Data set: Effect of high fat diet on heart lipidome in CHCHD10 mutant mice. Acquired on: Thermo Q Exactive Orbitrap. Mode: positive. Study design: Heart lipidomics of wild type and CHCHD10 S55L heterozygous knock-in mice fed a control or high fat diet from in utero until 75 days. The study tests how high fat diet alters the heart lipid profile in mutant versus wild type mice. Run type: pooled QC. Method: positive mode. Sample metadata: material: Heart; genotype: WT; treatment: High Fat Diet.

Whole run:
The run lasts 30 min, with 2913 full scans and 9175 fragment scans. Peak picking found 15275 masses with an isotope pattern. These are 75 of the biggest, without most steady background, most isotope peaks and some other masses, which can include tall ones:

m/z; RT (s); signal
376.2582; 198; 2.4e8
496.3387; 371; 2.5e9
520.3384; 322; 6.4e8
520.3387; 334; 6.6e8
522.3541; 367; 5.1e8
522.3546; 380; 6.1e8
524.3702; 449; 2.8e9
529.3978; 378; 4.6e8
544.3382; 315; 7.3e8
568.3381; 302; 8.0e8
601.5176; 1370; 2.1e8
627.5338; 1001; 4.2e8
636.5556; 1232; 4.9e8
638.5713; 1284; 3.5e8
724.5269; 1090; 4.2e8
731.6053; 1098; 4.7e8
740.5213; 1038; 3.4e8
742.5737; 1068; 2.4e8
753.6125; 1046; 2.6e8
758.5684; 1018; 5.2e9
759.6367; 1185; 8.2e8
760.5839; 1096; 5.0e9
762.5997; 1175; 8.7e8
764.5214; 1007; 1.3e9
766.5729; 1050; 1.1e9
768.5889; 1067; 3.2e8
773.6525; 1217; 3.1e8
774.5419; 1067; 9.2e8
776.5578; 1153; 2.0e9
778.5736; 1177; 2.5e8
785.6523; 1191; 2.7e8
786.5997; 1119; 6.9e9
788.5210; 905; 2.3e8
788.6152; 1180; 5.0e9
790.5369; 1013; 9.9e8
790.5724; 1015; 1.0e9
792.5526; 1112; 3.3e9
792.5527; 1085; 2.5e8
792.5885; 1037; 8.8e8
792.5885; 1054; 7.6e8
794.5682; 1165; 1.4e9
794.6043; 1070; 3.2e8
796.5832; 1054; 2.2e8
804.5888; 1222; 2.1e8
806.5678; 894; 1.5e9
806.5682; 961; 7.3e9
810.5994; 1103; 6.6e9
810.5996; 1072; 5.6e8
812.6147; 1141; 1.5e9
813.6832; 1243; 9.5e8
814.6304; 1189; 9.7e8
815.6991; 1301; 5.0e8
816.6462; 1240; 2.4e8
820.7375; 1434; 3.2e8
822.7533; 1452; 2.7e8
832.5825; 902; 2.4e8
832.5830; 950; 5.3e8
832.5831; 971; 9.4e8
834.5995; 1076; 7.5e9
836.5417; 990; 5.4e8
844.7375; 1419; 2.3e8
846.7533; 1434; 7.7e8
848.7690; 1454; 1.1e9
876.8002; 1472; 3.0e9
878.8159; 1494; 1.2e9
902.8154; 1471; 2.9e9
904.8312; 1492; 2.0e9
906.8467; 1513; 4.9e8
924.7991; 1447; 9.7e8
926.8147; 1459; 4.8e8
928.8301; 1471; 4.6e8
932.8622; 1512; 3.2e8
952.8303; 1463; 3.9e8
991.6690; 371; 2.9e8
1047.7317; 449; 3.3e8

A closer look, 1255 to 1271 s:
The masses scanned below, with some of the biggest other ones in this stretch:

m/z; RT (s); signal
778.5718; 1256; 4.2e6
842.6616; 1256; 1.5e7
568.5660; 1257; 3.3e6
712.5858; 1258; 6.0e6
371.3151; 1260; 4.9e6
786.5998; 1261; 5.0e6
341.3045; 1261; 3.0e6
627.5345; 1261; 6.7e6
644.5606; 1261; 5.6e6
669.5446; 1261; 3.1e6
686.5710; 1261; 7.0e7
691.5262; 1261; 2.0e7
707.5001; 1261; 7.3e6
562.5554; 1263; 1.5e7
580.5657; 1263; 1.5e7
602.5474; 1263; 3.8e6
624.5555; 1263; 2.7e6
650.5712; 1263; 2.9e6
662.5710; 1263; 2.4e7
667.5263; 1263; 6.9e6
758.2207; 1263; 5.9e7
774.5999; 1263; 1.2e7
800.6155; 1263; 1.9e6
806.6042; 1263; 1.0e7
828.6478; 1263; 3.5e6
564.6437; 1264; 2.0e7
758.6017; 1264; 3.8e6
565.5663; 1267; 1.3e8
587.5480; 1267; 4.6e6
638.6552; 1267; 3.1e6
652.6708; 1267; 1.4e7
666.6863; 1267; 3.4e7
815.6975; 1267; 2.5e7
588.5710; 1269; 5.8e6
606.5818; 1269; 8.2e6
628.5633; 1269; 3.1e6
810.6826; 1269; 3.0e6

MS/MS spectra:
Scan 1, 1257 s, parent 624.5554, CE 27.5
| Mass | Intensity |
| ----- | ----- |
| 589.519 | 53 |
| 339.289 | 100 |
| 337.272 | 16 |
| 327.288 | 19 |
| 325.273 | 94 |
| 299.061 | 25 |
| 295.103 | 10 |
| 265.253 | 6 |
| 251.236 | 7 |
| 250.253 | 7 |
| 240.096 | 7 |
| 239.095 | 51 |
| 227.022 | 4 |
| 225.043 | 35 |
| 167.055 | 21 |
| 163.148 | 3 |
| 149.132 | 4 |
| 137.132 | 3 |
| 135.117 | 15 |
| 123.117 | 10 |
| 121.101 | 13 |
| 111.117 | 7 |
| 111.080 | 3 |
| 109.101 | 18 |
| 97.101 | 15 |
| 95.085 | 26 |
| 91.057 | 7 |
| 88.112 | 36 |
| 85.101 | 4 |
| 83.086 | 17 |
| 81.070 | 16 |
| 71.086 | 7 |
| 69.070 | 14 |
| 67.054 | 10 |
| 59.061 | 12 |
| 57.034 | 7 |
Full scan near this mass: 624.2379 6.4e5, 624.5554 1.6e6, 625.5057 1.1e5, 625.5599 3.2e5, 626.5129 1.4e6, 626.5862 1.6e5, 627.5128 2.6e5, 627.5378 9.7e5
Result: Ion formula C38H74NO5+; adduct and structure open. Estimated probability 0.99. Likely class: Glycerolipids.
Assigned peaks:
- 57.034 C3H5O+
- 67.054 C5H7+
- 69.070 C5H9+
- 71.086 C5H11+
- 81.070 C6H9+
- 83.086 C6H11+
- 95.085 C7H11+
- 97.101 C7H13+
- 109.101 C8H13+
- 111.117 C8H15+
- 121.101 C9H13+
- 123.117 C9H15+
- 135.117 C10H15+
- 250.253 C17H32N+
- 251.236 C17H31O+
- 265.253 C18H33O+
- 325.273 C20H37O3+
- 327.288 C20H39O3+
- 339.289 C21H39O3+
- 589.519 C38H69O4+

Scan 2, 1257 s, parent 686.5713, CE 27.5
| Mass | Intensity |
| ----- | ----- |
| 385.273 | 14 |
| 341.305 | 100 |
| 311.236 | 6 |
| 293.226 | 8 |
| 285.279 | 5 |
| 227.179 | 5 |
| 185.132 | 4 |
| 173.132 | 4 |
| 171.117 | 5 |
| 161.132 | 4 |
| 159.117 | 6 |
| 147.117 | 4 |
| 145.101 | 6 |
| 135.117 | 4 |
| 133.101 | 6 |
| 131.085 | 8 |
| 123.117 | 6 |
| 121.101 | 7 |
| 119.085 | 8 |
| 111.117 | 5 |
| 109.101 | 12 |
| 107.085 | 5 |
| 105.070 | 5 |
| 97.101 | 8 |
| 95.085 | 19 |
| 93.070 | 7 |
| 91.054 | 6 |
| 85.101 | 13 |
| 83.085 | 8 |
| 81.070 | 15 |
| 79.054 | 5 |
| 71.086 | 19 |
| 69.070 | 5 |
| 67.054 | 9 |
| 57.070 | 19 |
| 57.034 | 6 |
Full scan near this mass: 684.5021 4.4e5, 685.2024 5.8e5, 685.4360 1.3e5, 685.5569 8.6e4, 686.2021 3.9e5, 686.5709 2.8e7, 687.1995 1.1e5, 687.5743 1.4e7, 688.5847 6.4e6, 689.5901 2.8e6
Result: Ion formula probably C43H76NO5+.
Assigned peaks:
- 57.034 C3H5O+
- 57.070 C4H9+
- 67.054 C5H7+
- 69.070 C5H9+
- 71.086 C5H11+
- 79.054 C6H7+
- 81.070 C6H9+
- 83.085 C6H11+
- 85.101 C6H13+
- 91.054 C7H7+
- 93.070 C7H9+
- 95.085 C7H11+
- 97.101 C7H13+
- 105.070 C8H9+
- 107.085 C8H11+
- 109.101 C8H13+
- 111.117 C8H15+
- 119.085 C9H11+
- 121.101 C9H13+
- 123.117 C9H15+
- 131.085 C10H11+
- 133.101 C10H13+
- 135.117 C10H15+
- 145.101 C11H13+
- 147.117 C11H15+
- 159.117 C12H15+
- 161.132 C12H17+
- 171.117 C13H15+
- 173.132 C13H17+
- 185.132 C14H17+
- 227.179 C17H23+
- 285.279 C18H37O2+
- 293.226 C22H29+
- 311.236 C22H31O+
- 341.305 C21H41O3+
- 385.273 C25H37O3+

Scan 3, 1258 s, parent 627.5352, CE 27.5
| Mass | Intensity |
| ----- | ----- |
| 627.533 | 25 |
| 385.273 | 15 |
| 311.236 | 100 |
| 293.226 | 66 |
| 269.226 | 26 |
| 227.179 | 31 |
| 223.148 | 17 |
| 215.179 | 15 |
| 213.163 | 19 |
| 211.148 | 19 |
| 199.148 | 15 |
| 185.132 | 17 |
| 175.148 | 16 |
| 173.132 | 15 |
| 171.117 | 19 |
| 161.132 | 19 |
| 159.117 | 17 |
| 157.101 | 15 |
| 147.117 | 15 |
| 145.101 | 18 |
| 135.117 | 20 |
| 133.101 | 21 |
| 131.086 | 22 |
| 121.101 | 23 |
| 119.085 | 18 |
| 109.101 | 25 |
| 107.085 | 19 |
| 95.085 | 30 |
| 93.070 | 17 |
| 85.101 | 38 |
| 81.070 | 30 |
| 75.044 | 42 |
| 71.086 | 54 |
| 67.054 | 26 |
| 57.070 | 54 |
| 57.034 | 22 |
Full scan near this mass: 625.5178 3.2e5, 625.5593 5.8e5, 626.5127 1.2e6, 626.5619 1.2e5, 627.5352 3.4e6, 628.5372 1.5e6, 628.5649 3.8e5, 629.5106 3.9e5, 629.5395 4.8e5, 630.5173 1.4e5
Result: Ion formula C41H71O4+; adduct and structure open. Estimated probability 0.94. Likely class: Glycerolipids.
Assigned peaks:
- 57.034 C3H5O+
- 57.070 C4H9+
- 67.054 C5H7+
- 71.086 C5H11+
- 75.044 C3H7O2+
- 81.070 C6H9+
- 85.101 C6H13+
- 93.070 C7H9+
- 95.085 C7H11+
- 107.085 C8H11+
- 109.101 C8H13+
- 119.085 C9H11+
- 121.101 C9H13+
- 131.086 C10H11+
- 133.101 C10H13+
- 135.117 C10H15+
- 145.101 C11H13+
- 147.117 C11H15+
- 157.101 C12H13+
- 159.117 C12H15+
- 161.132 C12H17+
- 171.117 C13H15+
- 173.132 C13H17+
- 175.148 C13H19+
- 185.132 C14H17+
- 199.148 C15H19+
- 211.148 C16H19+
- 213.163 C16H21+
- 215.179 C16H23+
- 223.148 C17H19+
- 227.179 C17H23+
- 269.226 C20H29+
- 293.226 C22H29+
- 311.236 C22H31O+
- 385.273 C25H37O3+
- 627.533 C41H71O4+ precursor

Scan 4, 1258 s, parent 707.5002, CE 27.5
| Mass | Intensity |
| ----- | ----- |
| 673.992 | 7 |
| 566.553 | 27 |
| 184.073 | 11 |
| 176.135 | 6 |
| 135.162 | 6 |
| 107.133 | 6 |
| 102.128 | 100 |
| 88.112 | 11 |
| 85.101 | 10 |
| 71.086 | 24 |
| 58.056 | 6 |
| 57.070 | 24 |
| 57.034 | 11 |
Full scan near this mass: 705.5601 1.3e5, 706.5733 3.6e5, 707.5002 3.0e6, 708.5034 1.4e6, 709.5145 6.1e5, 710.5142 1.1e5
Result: Elutes with scan 2, and the two masses fit one molecule, C43H72O5, as [M+NH4]+ there and [M+K]+ here. So this ion is probably C43H72KO5+.

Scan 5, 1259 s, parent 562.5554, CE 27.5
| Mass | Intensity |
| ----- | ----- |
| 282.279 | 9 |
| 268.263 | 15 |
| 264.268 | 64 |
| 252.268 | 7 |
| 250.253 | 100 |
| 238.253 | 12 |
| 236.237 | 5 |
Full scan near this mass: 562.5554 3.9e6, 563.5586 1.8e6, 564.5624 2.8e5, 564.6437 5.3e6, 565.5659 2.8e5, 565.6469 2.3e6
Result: ceramide; Cer 37:1;O2; C37H73NO3; [M+H-H2O]+. Only the total of carbons and double bonds is known.
Assigned peaks:
- 236.237 C16H30N+
- 238.253 C16H32N+
- 250.253 C17H32N+
- 252.268 C17H34N+
- 264.268 C18H34N+
- 268.263 C17H34NO+
- 282.279 C18H36NO+

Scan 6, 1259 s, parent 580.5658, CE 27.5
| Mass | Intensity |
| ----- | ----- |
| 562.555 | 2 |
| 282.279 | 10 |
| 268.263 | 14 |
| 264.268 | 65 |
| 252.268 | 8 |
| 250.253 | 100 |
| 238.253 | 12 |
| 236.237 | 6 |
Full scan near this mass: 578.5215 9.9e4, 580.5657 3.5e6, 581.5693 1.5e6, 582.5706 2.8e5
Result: Comes out with scan 5, and the two masses fit one molecule, C37H73NO3, as [M+H-H2O]+ there and [M+H]+ here. Cer 37:1;O2, C37H73NO3, [M+H]+; ceramide by its class-specific fragments. Sum composition; the individual chains are not resolved.
Assigned peaks:
- 236.237 C16H30N+
- 238.253 C16H32N+
- 250.253 C17H32N+
- 252.268 C17H34N+
- 264.268 C18H34N+
- 268.263 C17H34NO+
- 282.279 C18H36NO+

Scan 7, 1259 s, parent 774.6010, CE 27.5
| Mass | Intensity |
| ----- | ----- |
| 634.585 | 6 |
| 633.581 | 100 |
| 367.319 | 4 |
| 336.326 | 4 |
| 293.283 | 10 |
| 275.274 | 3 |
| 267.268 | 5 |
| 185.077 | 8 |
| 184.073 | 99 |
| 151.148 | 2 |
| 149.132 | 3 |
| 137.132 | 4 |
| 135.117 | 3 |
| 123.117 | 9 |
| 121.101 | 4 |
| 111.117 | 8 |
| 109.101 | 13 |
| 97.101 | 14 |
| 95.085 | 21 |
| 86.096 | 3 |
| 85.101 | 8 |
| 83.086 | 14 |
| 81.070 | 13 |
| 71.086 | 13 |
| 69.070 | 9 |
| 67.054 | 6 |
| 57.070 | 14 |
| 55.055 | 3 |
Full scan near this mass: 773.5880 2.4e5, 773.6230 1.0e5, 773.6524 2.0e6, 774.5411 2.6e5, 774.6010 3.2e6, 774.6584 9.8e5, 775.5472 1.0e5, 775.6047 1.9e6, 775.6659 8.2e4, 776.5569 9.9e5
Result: Ion formula C43H85NO8P+; adduct and structure open. Estimated probability 1.00. Likely class: Glycerophospholipids.
Assigned peaks:
- 57.070 C4H9+
- 67.054 C5H7+
- 69.070 C5H9+
- 71.086 C5H11+
- 81.070 C6H9+
- 83.086 C6H11+
- 85.101 C6H13+
- 95.085 C7H11+
- 97.101 C7H13+
- 109.101 C8H13+
- 111.117 C8H15+
- 121.101 C9H13+
- 123.117 C9H15+
- 137.132 C10H17+
- 267.268 C18H35O+
- 293.283 C20H37O+
- 336.326 C22H42NO+
- 633.581 C41H77O4+

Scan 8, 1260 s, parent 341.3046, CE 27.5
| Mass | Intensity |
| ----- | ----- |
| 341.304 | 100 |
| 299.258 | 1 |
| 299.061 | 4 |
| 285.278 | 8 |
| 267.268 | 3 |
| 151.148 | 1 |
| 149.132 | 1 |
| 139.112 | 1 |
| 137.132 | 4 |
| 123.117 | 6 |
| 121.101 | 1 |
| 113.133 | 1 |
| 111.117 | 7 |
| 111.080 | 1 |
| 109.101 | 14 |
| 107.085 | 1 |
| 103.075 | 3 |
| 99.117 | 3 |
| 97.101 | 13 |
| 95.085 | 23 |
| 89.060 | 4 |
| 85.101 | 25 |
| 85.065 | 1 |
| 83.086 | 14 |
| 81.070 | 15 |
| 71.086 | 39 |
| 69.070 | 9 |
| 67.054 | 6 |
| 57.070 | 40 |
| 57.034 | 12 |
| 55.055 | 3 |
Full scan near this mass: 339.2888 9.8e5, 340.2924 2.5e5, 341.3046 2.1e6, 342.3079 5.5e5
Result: Ion formula C21H41O3+; adduct and structure open. Estimated probability 1.00. Likely class: Glycerolipids. May be an in-source fragment.
Assigned peaks:
- 55.055 C4H7+
- 57.034 C3H5O+
- 57.070 C4H9+
- 67.054 C5H7+
- 69.070 C5H9+
- 71.086 C5H11+
- 81.070 C6H9+
- 83.086 C6H11+
- 85.101 C6H13+
- 95.085 C7H11+
- 97.101 C7H13+
- 99.117 C7H15+
- 103.075 C5H11O2+
- 109.101 C8H13+
- 111.117 C8H15+
- 123.117 C9H15+
- 137.132 C10H17+
- 267.268 C18H35O+
- 285.278 C18H37O2+
- 341.304 C21H41O3+ precursor

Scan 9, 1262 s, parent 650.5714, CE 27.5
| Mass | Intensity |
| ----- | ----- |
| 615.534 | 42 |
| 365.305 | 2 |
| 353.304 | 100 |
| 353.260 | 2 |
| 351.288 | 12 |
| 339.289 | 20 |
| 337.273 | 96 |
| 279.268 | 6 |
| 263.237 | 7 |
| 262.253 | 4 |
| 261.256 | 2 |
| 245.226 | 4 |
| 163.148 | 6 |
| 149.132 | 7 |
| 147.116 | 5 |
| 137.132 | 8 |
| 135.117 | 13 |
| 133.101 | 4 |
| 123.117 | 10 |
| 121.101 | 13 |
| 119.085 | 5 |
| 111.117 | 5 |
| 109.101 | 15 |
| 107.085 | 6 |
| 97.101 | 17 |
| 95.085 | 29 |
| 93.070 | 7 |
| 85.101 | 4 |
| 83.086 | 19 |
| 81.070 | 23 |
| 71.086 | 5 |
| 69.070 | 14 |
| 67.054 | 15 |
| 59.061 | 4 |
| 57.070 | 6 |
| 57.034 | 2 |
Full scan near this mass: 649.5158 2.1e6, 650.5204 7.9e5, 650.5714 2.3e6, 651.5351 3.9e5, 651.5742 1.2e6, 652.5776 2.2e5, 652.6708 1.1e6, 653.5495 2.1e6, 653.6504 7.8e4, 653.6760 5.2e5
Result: Lipid: DG 18:2_19:1 (C40H72O5, [M+NH4]+).
Assigned peaks:
- 57.070 C4H9+
- 67.054 C5H7+
- 69.070 C5H9+
- 71.086 C5H11+
- 81.070 C6H9+
- 83.086 C6H11+
- 85.101 C6H13+
- 93.070 C7H9+
- 95.085 C7H11+
- 97.101 C7H13+
- 107.085 C8H11+
- 109.101 C8H13+
- 111.117 C8H15+
- 119.085 C9H11+
- 121.101 C9H13+
- 123.117 C9H15+
- 133.101 C10H13+
- 135.117 C10H15+
- 137.132 C10H17+
- 147.116 C11H15+
- 149.132 C11H17+
- 163.148 C12H19+
- 263.237 C18H31O+
- 279.268 C19H35O+
- 337.273 C21H37O3+
- 339.289 C21H39O3+
- 351.288 C22H39O3+
- 353.304 C22H41O3+
- 615.534 C40H71O4+

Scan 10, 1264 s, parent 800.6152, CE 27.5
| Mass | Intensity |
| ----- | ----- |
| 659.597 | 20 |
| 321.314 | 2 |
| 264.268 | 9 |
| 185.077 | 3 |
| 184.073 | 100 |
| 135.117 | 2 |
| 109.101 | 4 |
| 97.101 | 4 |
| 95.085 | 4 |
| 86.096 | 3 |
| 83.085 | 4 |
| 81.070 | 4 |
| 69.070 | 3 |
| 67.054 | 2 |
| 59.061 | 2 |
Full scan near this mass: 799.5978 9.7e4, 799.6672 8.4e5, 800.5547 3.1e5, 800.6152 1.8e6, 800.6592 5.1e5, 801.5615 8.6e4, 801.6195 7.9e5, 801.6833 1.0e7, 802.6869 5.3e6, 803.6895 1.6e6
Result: Ion formula C45H87NO8P+; adduct and structure open. Estimated probability 0.98. Likely class: Glycerophospholipids.
Assigned peaks:
- 83.085 C6H11+
- 97.101 C7H13+
- 264.268 C18H34N+
- 659.597 C43H79O4+

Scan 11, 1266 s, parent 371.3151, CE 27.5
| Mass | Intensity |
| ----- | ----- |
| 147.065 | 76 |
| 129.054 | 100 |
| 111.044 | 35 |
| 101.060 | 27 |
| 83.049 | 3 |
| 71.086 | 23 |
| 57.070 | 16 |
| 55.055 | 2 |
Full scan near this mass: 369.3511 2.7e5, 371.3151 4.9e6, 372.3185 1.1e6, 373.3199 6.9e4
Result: C22H42O4, seen as [M+H]+. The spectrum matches Di(2-ethylhexyl) adipate, C(C)CCC(CC)COC(=O)CCCCC(=O)OCC(CC)CCCC (MSI level 2).
Assigned peaks:
- 55.055 C4H7+
- 57.070 C4H9+ from *CCCC
- 71.086 C5H11+
- 101.060 C5H9O2+
- 111.044 C6H7O2+
- 129.054 C6H9O3+
- 147.065 C6H11O4+

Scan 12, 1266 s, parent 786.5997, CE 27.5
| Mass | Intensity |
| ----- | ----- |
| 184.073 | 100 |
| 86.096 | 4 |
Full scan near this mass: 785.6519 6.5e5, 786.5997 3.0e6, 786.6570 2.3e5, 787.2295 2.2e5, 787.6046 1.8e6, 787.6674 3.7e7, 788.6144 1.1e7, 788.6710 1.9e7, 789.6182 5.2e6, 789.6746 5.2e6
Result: Ion formula C44H85NO8P+; adduct and structure open. Estimated probability 1.00.

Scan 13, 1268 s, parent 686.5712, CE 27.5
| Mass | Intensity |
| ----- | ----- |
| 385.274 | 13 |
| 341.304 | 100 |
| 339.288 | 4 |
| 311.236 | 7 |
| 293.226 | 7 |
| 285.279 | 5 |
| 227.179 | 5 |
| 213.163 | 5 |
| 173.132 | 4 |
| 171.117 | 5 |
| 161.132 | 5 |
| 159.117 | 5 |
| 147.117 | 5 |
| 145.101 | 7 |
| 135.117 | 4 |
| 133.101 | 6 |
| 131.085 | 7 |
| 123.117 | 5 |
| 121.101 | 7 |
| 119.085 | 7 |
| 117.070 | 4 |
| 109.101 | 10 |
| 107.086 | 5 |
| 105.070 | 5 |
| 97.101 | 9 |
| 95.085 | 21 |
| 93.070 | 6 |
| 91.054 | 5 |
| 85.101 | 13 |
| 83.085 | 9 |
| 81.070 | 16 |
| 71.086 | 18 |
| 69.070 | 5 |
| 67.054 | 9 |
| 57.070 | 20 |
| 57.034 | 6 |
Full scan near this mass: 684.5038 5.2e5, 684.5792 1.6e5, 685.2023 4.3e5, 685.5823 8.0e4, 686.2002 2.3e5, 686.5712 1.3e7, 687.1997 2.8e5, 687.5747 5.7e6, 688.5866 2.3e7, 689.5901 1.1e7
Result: Ion formula probably C43H76NO5+.
Assigned peaks:
- 57.034 C3H5O+
- 57.070 C4H9+
- 67.054 C5H7+
- 69.070 C5H9+
- 71.086 C5H11+
- 81.070 C6H9+
- 83.085 C6H11+
- 85.101 C6H13+
- 91.054 C7H7+
- 93.070 C7H9+
- 95.085 C7H11+
- 97.101 C7H13+
- 105.070 C8H9+
- 107.086 C8H11+
- 109.101 C8H13+
- 117.070 C9H9+
- 119.085 C9H11+
- 121.101 C9H13+
- 123.117 C9H15+
- 131.085 C10H11+
- 133.101 C10H13+
- 135.117 C10H15+
- 145.101 C11H13+
- 147.117 C11H15+
- 159.117 C12H15+
- 161.132 C12H17+
- 171.117 C13H15+
- 173.132 C13H17+
- 213.163 C16H21+
- 227.179 C17H23+
- 285.279 C18H37O2+
- 293.226 C22H29+
- 311.236 C22H31O+
- 339.288 C21H39O3+
- 341.304 C21H41O3+
- 385.274 C25H37O3+

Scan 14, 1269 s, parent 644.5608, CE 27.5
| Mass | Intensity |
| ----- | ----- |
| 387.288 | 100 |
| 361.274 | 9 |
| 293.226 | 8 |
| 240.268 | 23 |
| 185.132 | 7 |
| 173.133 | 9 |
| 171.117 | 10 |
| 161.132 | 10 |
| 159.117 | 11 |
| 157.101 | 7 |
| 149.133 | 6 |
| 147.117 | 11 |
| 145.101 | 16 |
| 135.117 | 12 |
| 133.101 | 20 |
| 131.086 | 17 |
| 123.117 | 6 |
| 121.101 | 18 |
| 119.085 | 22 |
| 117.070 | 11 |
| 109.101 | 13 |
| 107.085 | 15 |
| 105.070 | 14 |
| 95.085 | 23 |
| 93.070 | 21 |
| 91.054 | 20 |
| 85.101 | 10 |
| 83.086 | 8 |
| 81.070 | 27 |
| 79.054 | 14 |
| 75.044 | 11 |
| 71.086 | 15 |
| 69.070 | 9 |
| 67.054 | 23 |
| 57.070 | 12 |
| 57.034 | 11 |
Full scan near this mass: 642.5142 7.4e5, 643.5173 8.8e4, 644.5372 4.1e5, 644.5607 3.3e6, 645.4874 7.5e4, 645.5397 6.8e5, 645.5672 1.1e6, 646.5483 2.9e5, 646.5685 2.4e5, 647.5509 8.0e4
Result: Ion formula C41H74NO4+; adduct and structure open. Estimated probability 0.97. Likely class: Glycerolipids.
Assigned peaks:
- 57.034 C3H5O+
- 57.070 C4H9+
- 67.054 C5H7+
- 69.070 C5H9+
- 71.086 C5H11+
- 75.044 C3H7O2+
- 79.054 C6H7+
- 81.070 C6H9+
- 83.086 C6H11+
- 85.101 C6H13+
- 91.054 C7H7+
- 93.070 C7H9+
- 95.085 C7H11+
- 105.070 C8H9+
- 107.085 C8H11+
- 109.101 C8H13+
- 117.070 C9H9+
- 119.085 C9H11+
- 121.101 C9H13+
- 123.117 C9H15+
- 131.086 C10H11+
- 133.101 C10H13+
- 135.117 C10H15+
- 145.101 C11H13+
- 147.117 C11H15+
- 149.133 C11H17+
- 157.101 C12H13+
- 159.117 C12H15+
- 161.132 C12H17+
- 171.117 C13H15+
- 173.133 C13H17+
- 185.132 C14H17+
- 240.268 C16H34N+
- 293.226 C22H29+
- 361.274 C23H37O3+
- 387.288 C25H39O3+

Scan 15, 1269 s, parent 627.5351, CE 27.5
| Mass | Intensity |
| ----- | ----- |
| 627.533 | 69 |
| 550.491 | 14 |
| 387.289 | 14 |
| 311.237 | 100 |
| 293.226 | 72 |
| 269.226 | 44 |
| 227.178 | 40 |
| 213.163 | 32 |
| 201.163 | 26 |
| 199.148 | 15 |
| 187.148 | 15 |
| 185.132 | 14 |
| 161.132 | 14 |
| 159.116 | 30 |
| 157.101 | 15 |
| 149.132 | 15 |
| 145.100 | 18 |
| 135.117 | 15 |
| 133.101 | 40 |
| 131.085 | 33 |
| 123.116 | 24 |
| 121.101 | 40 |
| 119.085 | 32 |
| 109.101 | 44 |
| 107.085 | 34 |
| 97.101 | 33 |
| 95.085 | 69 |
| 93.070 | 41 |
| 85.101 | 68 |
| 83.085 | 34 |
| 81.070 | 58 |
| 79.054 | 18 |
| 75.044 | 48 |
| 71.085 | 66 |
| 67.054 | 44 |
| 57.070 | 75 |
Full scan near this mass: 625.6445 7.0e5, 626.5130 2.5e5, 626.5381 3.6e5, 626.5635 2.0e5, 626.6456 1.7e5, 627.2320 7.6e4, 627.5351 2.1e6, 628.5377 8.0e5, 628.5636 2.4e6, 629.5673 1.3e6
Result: Ion formula C41H71O4+; adduct and structure open. Estimated probability 0.94.
Assigned peaks:
- 57.070 C4H9+
- 67.054 C5H7+
- 71.085 C5H11+
- 75.044 C3H7O2+
- 79.054 C6H7+
- 81.070 C6H9+
- 83.085 C6H11+
- 85.101 C6H13+
- 93.070 C7H9+
- 95.085 C7H11+
- 97.101 C7H13+
- 107.085 C8H11+
- 109.101 C8H13+
- 119.085 C9H11+
- 121.101 C9H13+
- 123.116 C9H15+
- 131.085 C10H11+
- 133.101 C10H13+
- 135.117 C10H15+
- 149.132 C11H17+
- 157.101 C12H13+
- 159.116 C12H15+
- 161.132 C12H17+
- 185.132 C14H17+
- 187.148 C14H19+
- 199.148 C15H19+
- 201.163 C15H21+
- 213.163 C16H21+
- 269.226 C20H29+
- 293.226 C22H29+
- 311.237 C22H31O+
- 387.289 C25H39O3+
- 627.533 C41H71O4+ precursor

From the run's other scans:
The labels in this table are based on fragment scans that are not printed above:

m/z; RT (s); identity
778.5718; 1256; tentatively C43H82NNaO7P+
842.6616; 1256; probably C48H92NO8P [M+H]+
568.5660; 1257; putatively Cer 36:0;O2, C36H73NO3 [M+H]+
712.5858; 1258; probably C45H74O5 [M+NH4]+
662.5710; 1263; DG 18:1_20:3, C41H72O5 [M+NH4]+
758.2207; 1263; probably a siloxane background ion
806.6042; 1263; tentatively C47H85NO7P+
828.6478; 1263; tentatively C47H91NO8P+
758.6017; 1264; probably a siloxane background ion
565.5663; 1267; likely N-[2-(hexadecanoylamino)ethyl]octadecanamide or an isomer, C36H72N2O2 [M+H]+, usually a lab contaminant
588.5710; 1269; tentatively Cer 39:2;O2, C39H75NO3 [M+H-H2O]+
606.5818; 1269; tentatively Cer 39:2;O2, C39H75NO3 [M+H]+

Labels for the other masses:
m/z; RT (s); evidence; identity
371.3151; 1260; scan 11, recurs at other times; putatively Di(2-ethylhexyl) adipate, C22H42O4 [M+H]+, usually a lab contaminant (perhaps background, or a peak's tail)
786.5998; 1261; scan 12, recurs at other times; C44H85NO8P+ (perhaps background, or a peak's tail)
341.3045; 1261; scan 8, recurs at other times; C21H41O3+ (perhaps background, or a peak's tail)
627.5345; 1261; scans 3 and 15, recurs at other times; C41H71O4+ (perhaps background, or a peak's tail)
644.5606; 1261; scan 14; C41H74NO4+
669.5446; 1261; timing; probably [M+H]+ of the molecule that gives 686.5710 (tentatively C43H72O5)
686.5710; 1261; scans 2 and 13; tentatively C43H76NO5+, which with 669.5446, 691.5262 and 707.5001 fits [M+NH4]+ of C43H72O5
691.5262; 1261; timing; probably [M+Na]+ of the molecule that gives 686.5710 (tentatively C43H72O5)
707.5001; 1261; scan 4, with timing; probably [M+K]+ of the molecule that gives 686.5710 (tentatively C43H72O5)
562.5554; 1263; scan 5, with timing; probably [M+H-H2O]+ of the molecule that gives 580.5657 (Cer 37:1;O2)
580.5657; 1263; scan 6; Cer 37:1;O2, C37H73NO3 [M+H]+
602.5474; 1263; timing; probably [M+Na]+ of the molecule that gives 580.5657 (Cer 37:1;O2)
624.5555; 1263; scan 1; C38H74NO5+
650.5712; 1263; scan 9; DG 18:2_19:1, C40H72O5 [M+NH4]+
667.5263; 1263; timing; probably [M+Na]+ of the molecule that gives 662.5710 (DG 18:1_20:3)
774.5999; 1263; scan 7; C43H85NO8P+
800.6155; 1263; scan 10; C45H87NO8P+
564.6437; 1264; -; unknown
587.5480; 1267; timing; probably [M+Na]+ of the molecule that gives 565.5663 (likely N-[2-(hexadecanoylamino)ethyl]octadecanamide or an isomer), usually a lab contaminant
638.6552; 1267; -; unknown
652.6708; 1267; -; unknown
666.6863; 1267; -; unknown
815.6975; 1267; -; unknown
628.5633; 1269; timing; probably [M+Na]+ of the molecule that gives 606.5818 (tentatively Cer 39:2;O2)
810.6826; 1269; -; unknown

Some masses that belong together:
- At 1261 s, 4 masses probably come from one molecule, C43H72O5: 686.5710 [M+NH4]+, 669.5446 [M+H]+, 691.5262 [M+Na]+ and 707.5001 [M+K]+.
- At 1263 s, 3 masses probably come from one molecule, Cer 37:1;O2 (C37H73NO3): 580.5657 [M+H]+, 602.5474 [M+Na]+ and 562.5554 [M+H-H2O]+.
- At 1263 s, 2 masses probably come from one molecule, DG 18:1_20:3 (C41H72O5): 662.5710 [M+NH4]+ and 667.5263 [M+Na]+.
- At 1267 s, 2 masses probably come from one molecule, likely N-[2-(hexadecanoylamino)ethyl]octadecanamide or an isomer (C36H72N2O2), usually a lab contaminant: 565.5663 [M+H]+ and 587.5480 [M+Na]+.
- At 1269 s, 2 masses probably come from one molecule, tentatively Cer 39:2;O2 (C39H75NO3): 606.5818 [M+H]+ and 628.5633 [M+Na]+.